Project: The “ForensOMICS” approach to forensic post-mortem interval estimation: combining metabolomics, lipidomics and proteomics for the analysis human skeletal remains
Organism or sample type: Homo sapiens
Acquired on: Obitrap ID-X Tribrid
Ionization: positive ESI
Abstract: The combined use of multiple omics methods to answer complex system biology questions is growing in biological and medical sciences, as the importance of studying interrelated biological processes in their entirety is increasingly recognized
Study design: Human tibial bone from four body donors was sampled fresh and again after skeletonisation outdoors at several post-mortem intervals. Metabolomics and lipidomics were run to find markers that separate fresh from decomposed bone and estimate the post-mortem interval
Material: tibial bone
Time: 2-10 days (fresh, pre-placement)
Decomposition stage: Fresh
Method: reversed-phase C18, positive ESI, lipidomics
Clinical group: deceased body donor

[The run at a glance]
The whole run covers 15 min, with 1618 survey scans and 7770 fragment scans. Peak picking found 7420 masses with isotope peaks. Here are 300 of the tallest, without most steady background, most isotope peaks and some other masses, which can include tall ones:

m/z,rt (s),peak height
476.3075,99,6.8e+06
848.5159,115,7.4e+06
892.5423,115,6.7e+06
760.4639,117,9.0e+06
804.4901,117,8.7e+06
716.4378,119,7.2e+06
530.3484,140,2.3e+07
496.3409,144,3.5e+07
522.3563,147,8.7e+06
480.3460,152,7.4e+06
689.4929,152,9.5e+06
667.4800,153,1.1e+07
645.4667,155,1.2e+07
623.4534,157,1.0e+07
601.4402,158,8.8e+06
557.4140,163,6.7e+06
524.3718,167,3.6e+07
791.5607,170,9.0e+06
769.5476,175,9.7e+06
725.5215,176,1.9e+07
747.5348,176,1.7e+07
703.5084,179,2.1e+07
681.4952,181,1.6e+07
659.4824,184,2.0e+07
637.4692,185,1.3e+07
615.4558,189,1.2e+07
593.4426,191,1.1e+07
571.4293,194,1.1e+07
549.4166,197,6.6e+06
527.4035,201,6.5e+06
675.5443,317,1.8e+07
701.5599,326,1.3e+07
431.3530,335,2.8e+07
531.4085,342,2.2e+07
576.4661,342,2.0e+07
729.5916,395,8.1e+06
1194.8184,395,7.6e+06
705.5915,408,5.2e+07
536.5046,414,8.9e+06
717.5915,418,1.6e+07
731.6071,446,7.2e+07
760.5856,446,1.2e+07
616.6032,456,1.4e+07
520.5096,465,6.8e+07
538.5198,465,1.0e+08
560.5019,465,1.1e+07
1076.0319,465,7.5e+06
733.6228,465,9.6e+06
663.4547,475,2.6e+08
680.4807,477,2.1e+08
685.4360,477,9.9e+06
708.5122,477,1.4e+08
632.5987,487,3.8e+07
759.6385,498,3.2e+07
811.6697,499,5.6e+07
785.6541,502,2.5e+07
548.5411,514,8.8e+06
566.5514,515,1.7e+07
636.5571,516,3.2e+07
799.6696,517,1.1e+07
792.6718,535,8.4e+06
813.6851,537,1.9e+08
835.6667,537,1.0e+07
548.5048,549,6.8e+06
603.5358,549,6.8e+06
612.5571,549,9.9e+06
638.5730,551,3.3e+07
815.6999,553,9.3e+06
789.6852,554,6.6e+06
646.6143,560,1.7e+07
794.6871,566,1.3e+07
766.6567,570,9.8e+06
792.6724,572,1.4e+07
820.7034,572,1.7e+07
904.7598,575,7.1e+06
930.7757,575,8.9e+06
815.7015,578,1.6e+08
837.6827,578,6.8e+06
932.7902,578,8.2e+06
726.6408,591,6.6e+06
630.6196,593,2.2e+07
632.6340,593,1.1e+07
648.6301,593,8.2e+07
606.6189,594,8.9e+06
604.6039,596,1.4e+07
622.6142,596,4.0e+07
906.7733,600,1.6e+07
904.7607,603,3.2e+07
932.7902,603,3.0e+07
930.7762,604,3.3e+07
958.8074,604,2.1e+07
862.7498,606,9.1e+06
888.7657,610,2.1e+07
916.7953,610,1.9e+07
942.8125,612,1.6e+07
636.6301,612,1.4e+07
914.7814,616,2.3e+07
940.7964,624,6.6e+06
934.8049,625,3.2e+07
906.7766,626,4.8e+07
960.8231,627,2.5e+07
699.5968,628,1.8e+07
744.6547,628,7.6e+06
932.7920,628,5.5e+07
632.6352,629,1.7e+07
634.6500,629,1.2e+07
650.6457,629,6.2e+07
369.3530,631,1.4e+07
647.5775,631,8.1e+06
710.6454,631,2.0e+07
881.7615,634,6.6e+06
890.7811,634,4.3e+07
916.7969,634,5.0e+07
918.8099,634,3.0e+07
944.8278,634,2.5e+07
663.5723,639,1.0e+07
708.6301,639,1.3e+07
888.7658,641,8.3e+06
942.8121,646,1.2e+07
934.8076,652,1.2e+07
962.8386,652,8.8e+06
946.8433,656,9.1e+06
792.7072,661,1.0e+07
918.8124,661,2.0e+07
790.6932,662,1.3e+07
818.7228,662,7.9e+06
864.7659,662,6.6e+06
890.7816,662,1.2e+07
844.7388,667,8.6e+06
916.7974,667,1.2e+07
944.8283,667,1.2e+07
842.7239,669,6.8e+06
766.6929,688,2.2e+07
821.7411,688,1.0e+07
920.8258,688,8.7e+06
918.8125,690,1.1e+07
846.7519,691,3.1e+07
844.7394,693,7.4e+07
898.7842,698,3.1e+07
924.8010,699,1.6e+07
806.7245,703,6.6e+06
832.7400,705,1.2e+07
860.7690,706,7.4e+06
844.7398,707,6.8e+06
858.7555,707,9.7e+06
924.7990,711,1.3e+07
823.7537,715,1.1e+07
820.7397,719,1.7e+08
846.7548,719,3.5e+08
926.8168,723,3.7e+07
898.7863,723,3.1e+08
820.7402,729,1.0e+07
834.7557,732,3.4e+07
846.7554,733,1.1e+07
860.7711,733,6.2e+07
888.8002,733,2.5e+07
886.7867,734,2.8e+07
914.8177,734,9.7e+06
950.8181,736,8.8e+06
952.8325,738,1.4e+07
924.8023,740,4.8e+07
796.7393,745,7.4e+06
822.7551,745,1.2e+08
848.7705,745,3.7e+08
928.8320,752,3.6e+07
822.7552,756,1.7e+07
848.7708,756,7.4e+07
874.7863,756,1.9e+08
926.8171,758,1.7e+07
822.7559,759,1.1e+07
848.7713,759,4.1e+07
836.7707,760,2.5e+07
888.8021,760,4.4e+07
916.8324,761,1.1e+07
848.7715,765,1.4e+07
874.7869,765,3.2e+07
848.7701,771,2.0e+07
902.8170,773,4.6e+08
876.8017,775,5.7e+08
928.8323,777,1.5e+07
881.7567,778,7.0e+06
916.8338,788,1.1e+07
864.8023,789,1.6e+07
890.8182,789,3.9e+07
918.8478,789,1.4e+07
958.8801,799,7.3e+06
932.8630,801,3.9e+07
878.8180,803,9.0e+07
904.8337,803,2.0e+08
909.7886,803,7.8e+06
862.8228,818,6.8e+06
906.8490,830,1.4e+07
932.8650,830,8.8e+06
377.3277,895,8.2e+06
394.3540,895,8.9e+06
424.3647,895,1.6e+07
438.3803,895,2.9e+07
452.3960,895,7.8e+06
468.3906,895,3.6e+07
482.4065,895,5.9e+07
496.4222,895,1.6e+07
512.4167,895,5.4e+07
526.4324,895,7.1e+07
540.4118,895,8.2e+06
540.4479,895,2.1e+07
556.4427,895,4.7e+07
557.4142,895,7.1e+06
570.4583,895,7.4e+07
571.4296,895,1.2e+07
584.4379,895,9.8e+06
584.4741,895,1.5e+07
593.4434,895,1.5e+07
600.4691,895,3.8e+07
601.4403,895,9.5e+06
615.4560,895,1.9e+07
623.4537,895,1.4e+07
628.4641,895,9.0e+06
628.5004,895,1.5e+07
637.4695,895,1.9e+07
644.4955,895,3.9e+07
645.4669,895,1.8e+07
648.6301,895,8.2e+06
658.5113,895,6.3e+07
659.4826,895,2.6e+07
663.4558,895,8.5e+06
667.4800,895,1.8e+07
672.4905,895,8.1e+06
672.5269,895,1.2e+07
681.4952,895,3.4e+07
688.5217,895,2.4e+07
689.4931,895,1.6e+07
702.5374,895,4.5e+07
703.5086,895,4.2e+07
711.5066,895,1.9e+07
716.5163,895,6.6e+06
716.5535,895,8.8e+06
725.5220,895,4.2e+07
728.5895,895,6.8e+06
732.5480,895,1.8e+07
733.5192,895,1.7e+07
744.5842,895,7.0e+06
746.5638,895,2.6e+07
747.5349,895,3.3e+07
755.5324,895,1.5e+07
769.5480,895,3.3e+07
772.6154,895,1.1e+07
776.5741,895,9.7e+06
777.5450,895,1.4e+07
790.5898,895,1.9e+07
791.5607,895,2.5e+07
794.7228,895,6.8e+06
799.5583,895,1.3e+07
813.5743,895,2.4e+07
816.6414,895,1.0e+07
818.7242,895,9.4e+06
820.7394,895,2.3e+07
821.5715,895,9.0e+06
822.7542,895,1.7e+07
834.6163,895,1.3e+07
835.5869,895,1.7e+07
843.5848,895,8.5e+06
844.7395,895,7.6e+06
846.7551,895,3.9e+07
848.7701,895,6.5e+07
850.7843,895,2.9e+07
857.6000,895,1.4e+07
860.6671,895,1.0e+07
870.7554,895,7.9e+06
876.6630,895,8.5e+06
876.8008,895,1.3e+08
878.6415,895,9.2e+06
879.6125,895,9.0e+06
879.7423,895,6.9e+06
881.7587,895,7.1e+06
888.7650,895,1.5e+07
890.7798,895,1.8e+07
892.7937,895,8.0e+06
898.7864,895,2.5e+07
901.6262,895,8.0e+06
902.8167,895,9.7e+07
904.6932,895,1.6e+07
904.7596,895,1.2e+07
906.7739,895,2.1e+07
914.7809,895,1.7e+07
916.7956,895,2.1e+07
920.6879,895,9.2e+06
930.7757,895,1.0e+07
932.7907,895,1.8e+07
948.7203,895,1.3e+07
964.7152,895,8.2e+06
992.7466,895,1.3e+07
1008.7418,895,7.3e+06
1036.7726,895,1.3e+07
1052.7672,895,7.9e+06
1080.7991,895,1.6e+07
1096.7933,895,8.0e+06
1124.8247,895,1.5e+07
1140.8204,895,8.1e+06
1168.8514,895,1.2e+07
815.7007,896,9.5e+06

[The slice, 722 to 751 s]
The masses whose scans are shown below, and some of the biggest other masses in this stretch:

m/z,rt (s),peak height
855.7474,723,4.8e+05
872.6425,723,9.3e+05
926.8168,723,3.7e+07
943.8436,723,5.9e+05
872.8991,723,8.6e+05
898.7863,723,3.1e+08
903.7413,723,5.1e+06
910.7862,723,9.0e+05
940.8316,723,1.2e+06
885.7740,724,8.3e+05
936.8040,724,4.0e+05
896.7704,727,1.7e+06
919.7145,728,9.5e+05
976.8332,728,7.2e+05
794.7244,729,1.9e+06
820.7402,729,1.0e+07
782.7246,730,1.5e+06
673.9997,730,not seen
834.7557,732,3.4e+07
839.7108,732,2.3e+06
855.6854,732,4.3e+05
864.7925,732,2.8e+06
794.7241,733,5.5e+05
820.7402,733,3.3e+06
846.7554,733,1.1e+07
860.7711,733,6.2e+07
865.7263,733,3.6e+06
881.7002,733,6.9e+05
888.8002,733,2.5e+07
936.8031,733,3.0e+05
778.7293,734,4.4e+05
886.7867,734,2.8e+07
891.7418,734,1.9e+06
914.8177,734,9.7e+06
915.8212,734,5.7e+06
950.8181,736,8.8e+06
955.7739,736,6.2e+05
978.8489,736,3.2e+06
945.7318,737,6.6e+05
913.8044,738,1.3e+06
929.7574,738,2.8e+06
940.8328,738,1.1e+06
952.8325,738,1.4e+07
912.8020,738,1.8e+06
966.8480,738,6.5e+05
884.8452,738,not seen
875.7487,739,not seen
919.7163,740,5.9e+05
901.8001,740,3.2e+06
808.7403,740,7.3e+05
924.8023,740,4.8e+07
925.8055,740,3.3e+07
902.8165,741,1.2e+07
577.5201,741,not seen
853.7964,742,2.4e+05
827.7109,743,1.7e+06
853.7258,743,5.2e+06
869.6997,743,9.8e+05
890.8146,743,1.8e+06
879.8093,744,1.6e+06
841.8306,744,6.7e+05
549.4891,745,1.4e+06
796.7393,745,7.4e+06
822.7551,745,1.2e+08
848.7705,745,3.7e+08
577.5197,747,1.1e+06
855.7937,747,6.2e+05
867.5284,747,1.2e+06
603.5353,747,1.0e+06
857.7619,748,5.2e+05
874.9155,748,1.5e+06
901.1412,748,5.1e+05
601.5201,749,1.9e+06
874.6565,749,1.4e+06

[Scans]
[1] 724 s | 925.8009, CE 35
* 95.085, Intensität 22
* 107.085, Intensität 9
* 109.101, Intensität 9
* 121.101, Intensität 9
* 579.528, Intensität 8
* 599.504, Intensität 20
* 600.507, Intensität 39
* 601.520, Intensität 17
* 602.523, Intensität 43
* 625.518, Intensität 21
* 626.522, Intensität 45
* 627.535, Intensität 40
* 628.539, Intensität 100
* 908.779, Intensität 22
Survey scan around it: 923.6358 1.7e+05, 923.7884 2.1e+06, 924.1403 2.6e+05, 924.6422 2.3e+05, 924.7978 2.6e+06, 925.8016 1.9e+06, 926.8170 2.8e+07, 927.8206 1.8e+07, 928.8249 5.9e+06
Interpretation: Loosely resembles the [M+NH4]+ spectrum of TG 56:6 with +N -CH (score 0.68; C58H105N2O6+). Small ions: 121.101 C9H13+, 109.101 C8H13+, 107.085 C8H11+, 95.085 C7H11+.

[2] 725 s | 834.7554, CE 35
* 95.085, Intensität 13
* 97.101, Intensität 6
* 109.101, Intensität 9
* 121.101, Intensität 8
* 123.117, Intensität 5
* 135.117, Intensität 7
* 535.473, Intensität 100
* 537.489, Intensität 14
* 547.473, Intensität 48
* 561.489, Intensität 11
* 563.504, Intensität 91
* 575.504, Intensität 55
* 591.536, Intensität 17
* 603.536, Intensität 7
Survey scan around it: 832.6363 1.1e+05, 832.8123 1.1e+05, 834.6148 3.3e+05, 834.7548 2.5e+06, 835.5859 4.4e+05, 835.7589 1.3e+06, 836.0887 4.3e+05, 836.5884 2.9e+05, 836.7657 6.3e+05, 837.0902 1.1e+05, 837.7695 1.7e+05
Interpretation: Lipid: TG 49:2 (C52H96O6, [M+NH4]+).
Peak formulas, by exact mass:
  m/z 95.085 C7H11+
  m/z 97.101 C7H13+
  m/z 109.101 C8H13+
  m/z 121.101 C9H13+
  m/z 123.117 C9H15+
  m/z 135.117 C10H15+
  m/z 535.473 C34H63O4+
  m/z 537.489 C34H65O4+
  m/z 547.473 C35H63O4+
  m/z 561.489 C36H65O4+
  m/z 563.504 C36H67O4+
  m/z 575.504 C37H67O4+
  m/z 591.536 C38H71O4+
  m/z 603.536 C39H71O4+

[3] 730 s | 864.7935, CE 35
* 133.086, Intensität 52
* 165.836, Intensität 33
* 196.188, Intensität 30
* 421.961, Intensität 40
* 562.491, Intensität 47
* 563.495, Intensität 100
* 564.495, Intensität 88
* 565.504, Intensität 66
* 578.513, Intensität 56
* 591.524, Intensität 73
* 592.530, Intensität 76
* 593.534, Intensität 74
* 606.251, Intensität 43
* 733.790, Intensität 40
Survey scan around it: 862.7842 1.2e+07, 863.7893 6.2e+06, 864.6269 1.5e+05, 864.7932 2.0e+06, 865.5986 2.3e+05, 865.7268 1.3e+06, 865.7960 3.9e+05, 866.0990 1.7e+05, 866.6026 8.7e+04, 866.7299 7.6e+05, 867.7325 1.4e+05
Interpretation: The ion is C54H104NO6+. The selected precursor is its M+2 isotope peak.

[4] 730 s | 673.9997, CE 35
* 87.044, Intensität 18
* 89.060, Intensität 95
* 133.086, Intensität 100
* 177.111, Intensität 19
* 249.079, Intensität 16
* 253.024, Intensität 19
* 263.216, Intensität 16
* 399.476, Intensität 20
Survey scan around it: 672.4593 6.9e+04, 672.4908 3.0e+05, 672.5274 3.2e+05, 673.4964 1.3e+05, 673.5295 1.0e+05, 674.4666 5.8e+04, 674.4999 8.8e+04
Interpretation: Small ions: 89.060 C4H9O2+, 87.044 C4H7O2+. Commonly read as 89.060 (polyethylene glycol unit), though other structures fit.

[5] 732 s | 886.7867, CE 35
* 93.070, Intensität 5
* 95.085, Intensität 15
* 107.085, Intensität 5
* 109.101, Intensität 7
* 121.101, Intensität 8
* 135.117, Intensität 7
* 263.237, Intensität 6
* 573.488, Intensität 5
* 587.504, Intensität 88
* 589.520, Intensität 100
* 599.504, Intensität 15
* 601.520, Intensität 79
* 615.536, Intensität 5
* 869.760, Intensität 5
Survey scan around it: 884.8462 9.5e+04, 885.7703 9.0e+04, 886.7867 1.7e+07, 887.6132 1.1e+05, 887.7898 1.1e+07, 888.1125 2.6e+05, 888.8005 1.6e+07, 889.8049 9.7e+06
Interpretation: Lipid: TG 53:4 (C56H100O6, [M+NH4]+). Only the total of carbons and double bonds is known.
Peak formulas, by exact mass:
  m/z 93.070 C7H9+
  m/z 95.085 C7H11+
  m/z 107.085 C8H11+
  m/z 109.101 C8H13+
  m/z 121.101 C9H13+
  m/z 135.117 C10H15+
  m/z 263.237 C18H31O+
  m/z 573.488 C37H65O4+
  m/z 587.504 C38H67O4+
  m/z 589.520 C38H69O4+
  m/z 599.504 C39H67O4+
  m/z 601.520 C39H69O4+
  m/z 615.536 C40H71O4+
  m/z 869.760 C56H101O6+ loss of NH3

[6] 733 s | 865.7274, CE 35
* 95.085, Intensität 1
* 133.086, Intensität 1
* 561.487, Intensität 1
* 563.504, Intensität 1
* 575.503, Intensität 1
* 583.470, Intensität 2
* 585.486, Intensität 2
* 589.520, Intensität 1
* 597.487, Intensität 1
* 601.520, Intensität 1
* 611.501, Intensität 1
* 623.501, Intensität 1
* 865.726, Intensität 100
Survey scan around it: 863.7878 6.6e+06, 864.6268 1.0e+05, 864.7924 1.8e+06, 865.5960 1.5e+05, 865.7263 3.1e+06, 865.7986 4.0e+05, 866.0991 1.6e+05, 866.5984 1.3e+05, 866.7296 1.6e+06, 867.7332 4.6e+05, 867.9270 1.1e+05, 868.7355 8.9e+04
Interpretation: C54H98NaO6+; most likely C54H98O6 as [M+Na]+. No structure assigned. Likely class: Glycerolipids.
Peak formulas, by exact mass:
  m/z 95.085 C7H11+
  m/z 563.504 C36H67O4+
  m/z 575.503 C37H67O4+
  m/z 589.520 C38H69O4+
  m/z 601.520 C39H69O4+
  m/z 623.501 C39H68NaO4+
  m/z 865.726 precursor

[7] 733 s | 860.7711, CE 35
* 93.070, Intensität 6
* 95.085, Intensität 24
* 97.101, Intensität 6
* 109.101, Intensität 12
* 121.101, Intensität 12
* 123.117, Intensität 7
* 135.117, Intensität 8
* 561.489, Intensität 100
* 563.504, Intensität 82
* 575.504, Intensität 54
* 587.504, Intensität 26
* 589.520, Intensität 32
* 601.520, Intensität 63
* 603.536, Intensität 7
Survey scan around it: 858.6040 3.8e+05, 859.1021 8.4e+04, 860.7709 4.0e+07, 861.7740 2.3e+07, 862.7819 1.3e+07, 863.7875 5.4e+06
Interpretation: Appears at about the same time as scan 6, and together they fit one molecule, C54H98O6, as [M+Na]+ there and [M+NH4]+ here. triacylglycerol; TG 51:3; C54H98O6; [M+NH4]+.
Peak formulas, by exact mass:
  m/z 93.070 C7H9+
  m/z 95.085 C7H11+
  m/z 97.101 C7H13+
  m/z 109.101 C8H13+
  m/z 121.101 C9H13+
  m/z 123.117 C9H15+
  m/z 135.117 C10H15+
  m/z 561.489 C36H65O4+
  m/z 563.504 C36H67O4+
  m/z 575.504 C37H67O4+
  m/z 587.504 C38H67O4+
  m/z 589.520 C38H69O4+
  m/z 601.520 C39H69O4+
  m/z 603.536 C39H71O4+

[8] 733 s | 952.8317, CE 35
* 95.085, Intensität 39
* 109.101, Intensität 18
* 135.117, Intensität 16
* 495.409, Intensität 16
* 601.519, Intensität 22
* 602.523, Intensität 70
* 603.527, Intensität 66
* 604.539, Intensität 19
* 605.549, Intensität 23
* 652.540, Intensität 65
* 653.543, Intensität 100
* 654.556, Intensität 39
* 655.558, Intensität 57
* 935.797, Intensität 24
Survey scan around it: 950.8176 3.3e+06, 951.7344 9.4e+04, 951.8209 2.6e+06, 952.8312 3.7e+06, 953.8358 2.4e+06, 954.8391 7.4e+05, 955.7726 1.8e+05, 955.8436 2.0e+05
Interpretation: Tentative composition C61H110NO6+.

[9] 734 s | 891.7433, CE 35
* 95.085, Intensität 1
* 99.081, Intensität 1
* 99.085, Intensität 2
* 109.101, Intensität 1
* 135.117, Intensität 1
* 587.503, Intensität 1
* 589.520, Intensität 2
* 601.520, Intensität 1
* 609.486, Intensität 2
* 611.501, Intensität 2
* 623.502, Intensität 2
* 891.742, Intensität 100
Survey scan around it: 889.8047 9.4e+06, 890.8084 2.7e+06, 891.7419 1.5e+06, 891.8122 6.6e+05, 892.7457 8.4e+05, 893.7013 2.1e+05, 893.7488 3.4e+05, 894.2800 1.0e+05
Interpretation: Elutes with scan 5, and together they fit one molecule, C56H100O6, as [M+NH4]+ there and [M+Na]+ here. The ion is then C56H100NaO6+.
Peak formulas, by exact mass:
  m/z 95.085 C7H11+
  m/z 99.081 C6H11O+
  m/z 109.101 C8H13+
  m/z 135.117 C10H15+
  m/z 589.520 C38H69O4+
  m/z 601.520 C39H69O4+
  m/z 891.742 precursor

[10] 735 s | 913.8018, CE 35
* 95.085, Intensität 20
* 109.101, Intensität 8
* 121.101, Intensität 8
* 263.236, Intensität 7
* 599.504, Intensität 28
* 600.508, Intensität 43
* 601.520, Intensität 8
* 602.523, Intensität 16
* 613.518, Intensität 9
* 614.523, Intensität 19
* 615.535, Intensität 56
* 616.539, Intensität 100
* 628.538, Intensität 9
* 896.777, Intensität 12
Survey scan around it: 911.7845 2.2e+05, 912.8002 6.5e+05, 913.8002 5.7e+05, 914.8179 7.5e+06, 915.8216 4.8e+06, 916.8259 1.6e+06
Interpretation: Tentative composition C57H105N2O6+. Another ion of the same compound would help confirm this.
Peak formulas, by exact mass:
  m/z 95.085 C7H11+
  m/z 109.101 C8H13+
  m/z 121.101 C9H13+
  m/z 263.236 C18H31O+
  m/z 599.504 C39H67O4+
  m/z 601.520 C39H69O4+
  m/z 613.518 C40H69O4+
  m/z 615.535 C40H71O4+

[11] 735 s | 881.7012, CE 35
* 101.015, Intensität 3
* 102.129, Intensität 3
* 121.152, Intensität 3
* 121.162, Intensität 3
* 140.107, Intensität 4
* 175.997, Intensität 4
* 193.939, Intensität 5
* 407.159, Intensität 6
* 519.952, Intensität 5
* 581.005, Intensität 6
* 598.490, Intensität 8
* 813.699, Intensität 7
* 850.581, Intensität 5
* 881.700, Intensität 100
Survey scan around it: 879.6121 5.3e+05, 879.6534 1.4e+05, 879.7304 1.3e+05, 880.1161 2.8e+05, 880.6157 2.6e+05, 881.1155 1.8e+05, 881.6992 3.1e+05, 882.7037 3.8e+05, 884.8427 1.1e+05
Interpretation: Elutes with scan 7, and together they fit one molecule, C54H98O6, as [M+NH4]+ there and [M+K]+ here. That would make the ion C54H98KO6+.

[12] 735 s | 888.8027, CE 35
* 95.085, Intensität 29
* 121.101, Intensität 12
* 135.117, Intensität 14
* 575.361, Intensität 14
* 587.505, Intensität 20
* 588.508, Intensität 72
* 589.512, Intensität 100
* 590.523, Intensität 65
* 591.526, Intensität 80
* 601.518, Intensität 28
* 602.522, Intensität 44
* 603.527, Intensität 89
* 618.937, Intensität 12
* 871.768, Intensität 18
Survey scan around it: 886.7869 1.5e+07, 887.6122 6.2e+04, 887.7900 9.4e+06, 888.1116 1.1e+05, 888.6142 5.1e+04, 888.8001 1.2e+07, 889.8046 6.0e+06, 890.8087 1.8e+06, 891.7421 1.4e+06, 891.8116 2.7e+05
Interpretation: The ion is C56H106NO6+.

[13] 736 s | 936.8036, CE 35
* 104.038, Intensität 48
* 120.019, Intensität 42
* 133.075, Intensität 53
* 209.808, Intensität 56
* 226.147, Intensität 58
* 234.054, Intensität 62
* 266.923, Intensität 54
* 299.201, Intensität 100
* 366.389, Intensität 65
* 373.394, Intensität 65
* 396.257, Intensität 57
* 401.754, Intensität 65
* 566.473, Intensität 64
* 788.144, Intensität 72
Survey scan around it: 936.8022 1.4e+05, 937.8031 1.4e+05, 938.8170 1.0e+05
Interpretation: Tentative composition C60H106NO6+. This scan alone may not settle the call.

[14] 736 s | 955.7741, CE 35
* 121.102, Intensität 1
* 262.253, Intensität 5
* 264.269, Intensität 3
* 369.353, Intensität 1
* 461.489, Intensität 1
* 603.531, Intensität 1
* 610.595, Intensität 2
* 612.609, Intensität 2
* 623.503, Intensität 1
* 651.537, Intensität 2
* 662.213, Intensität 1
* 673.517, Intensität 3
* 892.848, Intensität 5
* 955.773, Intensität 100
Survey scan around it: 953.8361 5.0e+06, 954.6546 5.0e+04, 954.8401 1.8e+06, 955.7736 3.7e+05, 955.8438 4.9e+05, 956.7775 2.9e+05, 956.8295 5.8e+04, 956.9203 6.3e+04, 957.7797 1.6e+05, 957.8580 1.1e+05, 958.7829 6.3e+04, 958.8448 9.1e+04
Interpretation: Tentative composition C61H104NaO6+. The spectrum may be mixed.

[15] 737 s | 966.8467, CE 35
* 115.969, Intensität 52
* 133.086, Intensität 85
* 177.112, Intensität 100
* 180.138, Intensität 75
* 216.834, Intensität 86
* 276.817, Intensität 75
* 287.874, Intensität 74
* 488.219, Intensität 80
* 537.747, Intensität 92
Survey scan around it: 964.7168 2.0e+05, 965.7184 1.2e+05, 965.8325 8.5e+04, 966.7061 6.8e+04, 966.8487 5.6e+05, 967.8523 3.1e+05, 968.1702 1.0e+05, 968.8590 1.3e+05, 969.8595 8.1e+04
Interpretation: Tentative composition C62H112NO6+. This scan alone may not settle the call.

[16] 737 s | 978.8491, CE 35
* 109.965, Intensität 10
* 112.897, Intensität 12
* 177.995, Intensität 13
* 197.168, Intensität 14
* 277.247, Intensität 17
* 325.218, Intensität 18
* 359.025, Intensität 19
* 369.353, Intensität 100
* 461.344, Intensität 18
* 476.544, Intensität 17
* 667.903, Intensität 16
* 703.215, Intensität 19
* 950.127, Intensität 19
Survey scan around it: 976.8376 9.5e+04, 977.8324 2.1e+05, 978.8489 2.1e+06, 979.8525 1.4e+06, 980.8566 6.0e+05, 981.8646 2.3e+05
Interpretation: Tentative composition C63H112NO6+.

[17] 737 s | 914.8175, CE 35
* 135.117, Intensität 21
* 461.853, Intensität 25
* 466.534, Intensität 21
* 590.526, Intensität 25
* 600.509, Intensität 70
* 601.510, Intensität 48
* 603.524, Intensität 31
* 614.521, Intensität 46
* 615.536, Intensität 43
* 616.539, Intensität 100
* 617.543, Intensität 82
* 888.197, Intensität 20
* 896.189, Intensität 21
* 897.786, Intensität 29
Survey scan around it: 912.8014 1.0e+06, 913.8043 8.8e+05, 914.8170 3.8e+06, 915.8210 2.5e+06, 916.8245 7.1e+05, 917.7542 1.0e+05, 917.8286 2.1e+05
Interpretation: The ion is C58H108NO6+.

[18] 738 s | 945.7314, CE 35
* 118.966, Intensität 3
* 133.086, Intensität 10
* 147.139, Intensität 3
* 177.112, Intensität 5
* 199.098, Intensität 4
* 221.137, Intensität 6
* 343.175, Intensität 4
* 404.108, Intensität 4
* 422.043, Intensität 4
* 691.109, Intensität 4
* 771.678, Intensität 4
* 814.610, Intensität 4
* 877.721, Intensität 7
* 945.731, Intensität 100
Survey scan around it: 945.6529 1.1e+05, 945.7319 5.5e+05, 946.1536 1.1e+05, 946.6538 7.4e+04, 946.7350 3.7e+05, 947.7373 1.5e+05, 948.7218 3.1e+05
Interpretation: The ion is C59H102KO6+. Another ion of the same compound would help confirm this.

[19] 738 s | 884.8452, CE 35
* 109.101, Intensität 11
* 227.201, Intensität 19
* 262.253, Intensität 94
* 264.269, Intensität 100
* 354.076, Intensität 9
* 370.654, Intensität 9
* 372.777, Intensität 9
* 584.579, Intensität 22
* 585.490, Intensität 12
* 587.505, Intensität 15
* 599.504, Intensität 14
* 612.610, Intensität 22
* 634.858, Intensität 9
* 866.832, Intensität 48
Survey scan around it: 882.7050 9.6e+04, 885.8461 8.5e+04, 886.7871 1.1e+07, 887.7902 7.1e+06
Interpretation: Mass differences fit H2O to 866.832. Small ions: 109.101 C8H13+.

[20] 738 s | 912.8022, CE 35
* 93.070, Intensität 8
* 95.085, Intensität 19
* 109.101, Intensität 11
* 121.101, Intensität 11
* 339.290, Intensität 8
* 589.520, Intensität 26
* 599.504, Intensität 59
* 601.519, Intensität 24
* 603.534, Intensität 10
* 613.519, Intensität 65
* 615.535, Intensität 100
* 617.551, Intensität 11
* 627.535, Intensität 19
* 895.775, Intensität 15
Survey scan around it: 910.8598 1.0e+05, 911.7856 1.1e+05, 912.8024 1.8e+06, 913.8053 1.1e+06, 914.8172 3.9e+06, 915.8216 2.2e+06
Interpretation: Lipid: TG 55:5 (C58H102O6, [M+NH4]+).
Peak formulas, by exact mass:
  m/z 93.070 C7H9+
  m/z 95.085 C7H11+
  m/z 109.101 C8H13+
  m/z 121.101 C9H13+
  m/z 339.290 C21H39O3+
  m/z 589.520 C38H69O4+
  m/z 599.504 C39H67O4+
  m/z 601.519 C39H69O4+
  m/z 603.534 C39H71O4+
  m/z 613.519 C40H69O4+
  m/z 615.535 C40H71O4+
  m/z 617.551 C40H73O4+
  m/z 627.535 C41H71O4+
  m/z 895.775 C58H103O6+ loss of NH3

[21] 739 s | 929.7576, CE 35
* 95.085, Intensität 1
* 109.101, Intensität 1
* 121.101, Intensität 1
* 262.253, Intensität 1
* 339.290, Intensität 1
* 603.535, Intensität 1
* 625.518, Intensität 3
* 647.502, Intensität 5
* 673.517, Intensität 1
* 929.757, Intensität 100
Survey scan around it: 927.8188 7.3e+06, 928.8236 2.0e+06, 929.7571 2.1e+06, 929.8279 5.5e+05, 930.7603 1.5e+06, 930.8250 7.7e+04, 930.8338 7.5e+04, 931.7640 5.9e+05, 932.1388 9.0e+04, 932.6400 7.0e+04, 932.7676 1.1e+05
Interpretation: Tentative composition C59H102NaO6+.
Peak formulas, by exact mass:
  m/z 95.085 C7H11+
  m/z 109.101 C8H13+
  m/z 121.101 C9H13+
  m/z 339.290 C21H39O3+
  m/z 603.535 C39H71O4+
  m/z 673.517 C43H70NaO4+
  m/z 929.757 precursor

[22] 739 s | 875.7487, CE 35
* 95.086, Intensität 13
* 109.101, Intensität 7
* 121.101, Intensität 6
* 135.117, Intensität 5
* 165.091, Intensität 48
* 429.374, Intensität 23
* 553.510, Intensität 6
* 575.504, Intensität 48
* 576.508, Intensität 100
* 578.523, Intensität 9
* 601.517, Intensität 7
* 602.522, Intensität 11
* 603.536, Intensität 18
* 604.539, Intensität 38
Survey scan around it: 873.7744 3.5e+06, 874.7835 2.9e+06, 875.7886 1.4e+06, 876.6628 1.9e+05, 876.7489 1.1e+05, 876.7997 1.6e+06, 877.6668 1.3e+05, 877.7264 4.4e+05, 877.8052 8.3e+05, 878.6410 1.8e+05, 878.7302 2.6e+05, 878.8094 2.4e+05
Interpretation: Small ions: 165.091 C10H13O2+, 135.117 C10H15+, 121.101 C9H13+, 109.101 C8H13+, 95.086 C7H11+.

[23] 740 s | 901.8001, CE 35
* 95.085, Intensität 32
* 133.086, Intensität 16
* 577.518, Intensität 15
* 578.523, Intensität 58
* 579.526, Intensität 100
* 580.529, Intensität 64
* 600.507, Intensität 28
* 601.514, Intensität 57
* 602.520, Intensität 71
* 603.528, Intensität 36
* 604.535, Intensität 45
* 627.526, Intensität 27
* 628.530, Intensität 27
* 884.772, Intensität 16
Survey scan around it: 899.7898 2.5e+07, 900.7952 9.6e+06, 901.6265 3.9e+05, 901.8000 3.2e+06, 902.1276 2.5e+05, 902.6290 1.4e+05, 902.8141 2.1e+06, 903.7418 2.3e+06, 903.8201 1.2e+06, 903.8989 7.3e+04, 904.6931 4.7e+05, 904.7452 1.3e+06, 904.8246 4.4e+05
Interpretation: Mass differences fit NH3 to 884.772. Small ions: 95.085 C7H11+.

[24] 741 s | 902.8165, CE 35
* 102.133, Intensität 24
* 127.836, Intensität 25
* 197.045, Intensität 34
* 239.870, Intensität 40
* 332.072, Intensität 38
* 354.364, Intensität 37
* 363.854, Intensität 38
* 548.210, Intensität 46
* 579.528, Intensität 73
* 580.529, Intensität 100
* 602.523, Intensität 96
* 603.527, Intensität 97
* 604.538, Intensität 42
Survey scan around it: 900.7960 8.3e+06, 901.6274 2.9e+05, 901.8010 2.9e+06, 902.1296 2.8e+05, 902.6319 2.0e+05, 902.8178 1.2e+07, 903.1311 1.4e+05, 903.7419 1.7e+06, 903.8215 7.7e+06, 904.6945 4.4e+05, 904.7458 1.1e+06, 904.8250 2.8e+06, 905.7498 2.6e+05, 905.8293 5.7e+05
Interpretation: The ion is C57H108NO6+.

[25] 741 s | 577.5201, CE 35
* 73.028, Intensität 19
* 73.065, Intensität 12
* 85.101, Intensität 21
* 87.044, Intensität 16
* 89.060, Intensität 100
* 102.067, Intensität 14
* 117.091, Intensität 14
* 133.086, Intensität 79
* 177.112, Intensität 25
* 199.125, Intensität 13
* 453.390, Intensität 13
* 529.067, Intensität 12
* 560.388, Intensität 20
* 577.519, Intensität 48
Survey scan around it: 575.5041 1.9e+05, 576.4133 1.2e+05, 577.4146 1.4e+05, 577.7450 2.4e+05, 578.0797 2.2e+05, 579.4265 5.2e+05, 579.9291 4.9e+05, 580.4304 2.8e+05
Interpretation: The ion is C37H69O4+. Likely class: Glycerolipids. This scan alone may not settle the call.
Peak formulas, by exact mass:
  m/z 73.028 C3H5O2+
  m/z 73.065 C4H9O+
  m/z 85.101 C6H13+
  m/z 87.044 C4H7O2+
  m/z 117.091 C6H13O2+
  m/z 577.519 precursor

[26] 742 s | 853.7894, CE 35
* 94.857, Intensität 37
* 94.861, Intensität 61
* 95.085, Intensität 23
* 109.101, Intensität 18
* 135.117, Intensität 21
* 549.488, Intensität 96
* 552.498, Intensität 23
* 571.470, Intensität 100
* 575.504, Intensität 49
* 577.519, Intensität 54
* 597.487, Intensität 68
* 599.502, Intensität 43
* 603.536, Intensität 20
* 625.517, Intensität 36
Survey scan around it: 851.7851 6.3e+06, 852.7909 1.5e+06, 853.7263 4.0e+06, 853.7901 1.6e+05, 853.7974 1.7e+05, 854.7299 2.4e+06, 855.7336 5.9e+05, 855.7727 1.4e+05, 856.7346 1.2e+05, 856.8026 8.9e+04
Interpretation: Small ions: 135.117 C10H15+, 109.101 C8H13+, 95.085 C7H11+. The spectrum may be mixed.

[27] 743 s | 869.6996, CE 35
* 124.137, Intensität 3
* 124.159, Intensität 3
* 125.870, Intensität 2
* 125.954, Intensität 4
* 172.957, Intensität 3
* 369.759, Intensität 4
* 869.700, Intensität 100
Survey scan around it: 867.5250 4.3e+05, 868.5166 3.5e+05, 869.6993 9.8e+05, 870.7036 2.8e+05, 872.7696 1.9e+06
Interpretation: The ion is C53H98KO6+. Another ion of the same compound would help confirm this.

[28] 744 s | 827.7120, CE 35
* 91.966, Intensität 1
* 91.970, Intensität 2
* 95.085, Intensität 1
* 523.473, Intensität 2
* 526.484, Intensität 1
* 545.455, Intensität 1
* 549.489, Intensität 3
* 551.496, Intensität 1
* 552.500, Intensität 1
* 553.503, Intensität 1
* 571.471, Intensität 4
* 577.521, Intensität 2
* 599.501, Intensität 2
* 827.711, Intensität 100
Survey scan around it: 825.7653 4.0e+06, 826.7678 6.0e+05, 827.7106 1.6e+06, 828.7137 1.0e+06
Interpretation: C51H96NaO6+; most likely C51H96O6 as [M+Na]+. No structure assigned. Likely class: Glycerolipids.
Peak formulas, by exact mass:
  m/z 95.085 C7H11+
  m/z 523.473 C33H63O4+
  m/z 549.489 C35H65O4+
  m/z 571.471 C35H64NaO4+
  m/z 577.521 C37H69O4+
  m/z 599.501 C37H68NaO4+
  m/z 827.711 precursor

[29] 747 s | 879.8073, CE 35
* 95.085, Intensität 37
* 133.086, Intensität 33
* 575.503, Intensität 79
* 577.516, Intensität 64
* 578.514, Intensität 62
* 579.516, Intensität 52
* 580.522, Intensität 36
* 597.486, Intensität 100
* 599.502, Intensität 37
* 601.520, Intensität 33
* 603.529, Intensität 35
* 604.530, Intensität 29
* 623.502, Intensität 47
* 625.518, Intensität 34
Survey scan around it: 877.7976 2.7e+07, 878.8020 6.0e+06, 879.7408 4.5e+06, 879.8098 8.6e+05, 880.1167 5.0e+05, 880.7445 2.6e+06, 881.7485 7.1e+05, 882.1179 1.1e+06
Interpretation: Small ions: 95.085 C7H11+. The spectrum may be mixed.

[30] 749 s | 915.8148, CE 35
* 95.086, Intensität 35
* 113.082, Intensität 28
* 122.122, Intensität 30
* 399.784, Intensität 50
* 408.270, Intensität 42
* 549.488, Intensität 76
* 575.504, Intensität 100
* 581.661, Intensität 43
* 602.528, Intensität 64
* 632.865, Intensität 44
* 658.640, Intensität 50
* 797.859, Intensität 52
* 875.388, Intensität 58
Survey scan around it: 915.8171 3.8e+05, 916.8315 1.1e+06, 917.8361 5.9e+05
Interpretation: Tentative composition C57H107N2O6+. Another ion of the same compound would help confirm this.

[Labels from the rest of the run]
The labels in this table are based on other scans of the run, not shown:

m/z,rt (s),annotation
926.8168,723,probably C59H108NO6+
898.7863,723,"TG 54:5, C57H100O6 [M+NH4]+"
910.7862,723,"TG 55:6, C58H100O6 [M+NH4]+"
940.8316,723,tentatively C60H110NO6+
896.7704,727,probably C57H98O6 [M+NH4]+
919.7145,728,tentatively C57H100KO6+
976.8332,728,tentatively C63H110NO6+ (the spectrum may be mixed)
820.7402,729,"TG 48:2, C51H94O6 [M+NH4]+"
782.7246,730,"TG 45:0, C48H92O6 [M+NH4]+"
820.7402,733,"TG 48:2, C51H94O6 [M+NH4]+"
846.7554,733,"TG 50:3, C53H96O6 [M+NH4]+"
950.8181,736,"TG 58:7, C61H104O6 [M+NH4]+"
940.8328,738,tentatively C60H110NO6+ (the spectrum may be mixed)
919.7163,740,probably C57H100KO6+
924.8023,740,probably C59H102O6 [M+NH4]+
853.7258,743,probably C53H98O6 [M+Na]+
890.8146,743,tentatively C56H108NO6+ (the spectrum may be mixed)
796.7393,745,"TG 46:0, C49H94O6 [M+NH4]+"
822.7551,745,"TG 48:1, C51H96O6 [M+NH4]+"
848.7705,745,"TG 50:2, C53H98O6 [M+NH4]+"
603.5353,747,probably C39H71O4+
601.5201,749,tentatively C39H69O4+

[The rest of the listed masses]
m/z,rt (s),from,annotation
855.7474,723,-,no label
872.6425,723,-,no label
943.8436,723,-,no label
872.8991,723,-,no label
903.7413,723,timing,probably [M+Na]+ of the molecule that gives 898.7863 (TG 54:5)
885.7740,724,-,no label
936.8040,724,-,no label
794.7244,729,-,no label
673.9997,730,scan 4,no label
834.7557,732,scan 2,"TG 49:2, C52H96O6 [M+NH4]+"
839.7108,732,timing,probably [M+Na]+ of the molecule that gives 834.7557 (TG 49:2)
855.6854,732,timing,probably [M+K]+ of the molecule that gives 834.7557 (TG 49:2)
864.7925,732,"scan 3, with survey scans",probably an isotope peak of 860.7711
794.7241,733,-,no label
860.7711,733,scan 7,"TG 51:3, C54H98O6 [M+NH4]+"
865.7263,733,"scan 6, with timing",probably [M+Na]+ of the molecule that gives 860.7711 (TG 51:3)
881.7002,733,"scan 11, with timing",probably [M+K]+ of the molecule that gives 860.7711 (TG 51:3)
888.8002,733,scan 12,probably C56H106NO6+
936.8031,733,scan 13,tentatively C60H106NO6+
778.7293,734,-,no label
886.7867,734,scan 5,"TG 53:4, C56H100O6 [M+NH4]+"
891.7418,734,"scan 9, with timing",probably [M+Na]+ of the molecule that gives 886.7867 (TG 53:4)
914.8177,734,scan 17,probably C58H108NO6+
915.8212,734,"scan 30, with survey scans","probably an isotope peak of 914.8177, and not the ion that its scan alone suggests"
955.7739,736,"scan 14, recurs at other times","tentatively C61H104NaO6+ (the spectrum may be mixed) (perhaps background, or a peak's tail)"
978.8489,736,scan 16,tentatively C63H112NO6+
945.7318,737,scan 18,probably C59H102KO6+
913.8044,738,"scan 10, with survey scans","probably an isotope peak of 912.8020, and not the ion that its scan alone suggests"
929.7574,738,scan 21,tentatively C59H102NaO6+
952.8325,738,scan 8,tentatively C61H110NO6+
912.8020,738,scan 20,"TG 55:5, C58H102O6 [M+NH4]+"
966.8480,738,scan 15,tentatively C62H112NO6+
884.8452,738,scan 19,no label
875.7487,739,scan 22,no label
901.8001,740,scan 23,no label
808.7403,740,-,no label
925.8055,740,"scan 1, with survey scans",probably an isotope peak of 924.8023
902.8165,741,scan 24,probably C57H108NO6+
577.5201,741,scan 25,"probably C37H69O4+ (not in the survey scan, so doubtful)"
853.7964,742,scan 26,no label
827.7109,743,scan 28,probably C51H96O6 [M+Na]+
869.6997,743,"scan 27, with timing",probably [M+K]+ of the molecule that gives 853.7258 (C53H98O6)
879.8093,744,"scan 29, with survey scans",probably an isotope peak of 874.7861
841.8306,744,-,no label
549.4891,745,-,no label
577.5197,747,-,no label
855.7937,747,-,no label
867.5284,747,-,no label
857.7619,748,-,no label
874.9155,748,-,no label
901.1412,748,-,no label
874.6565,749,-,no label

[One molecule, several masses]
- At 723 s, 2 masses probably come from one molecule, TG 54:5 (C57H100O6): 898.7863 [M+NH4]+ and 903.7413 [M+Na]+.
- At 732 s, 3 masses probably come from one molecule, TG 49:2 (C52H96O6): 834.7557 [M+NH4]+, 839.7108 [M+Na]+ and 855.6854 [M+K]+.
- At 733 s, 3 masses probably come from one molecule, TG 51:3 (C54H98O6): 860.7711 [M+NH4]+, 865.7263 [M+Na]+ and 881.7002 [M+K]+.
- At 734 s, 2 masses probably come from one molecule, TG 53:4 (C56H100O6): 886.7867 [M+NH4]+ and 891.7418 [M+Na]+.
- At 743 s, 2 masses probably come from one molecule, C53H98O6: 853.7258 [M+Na]+ and 869.6997 [M+K]+.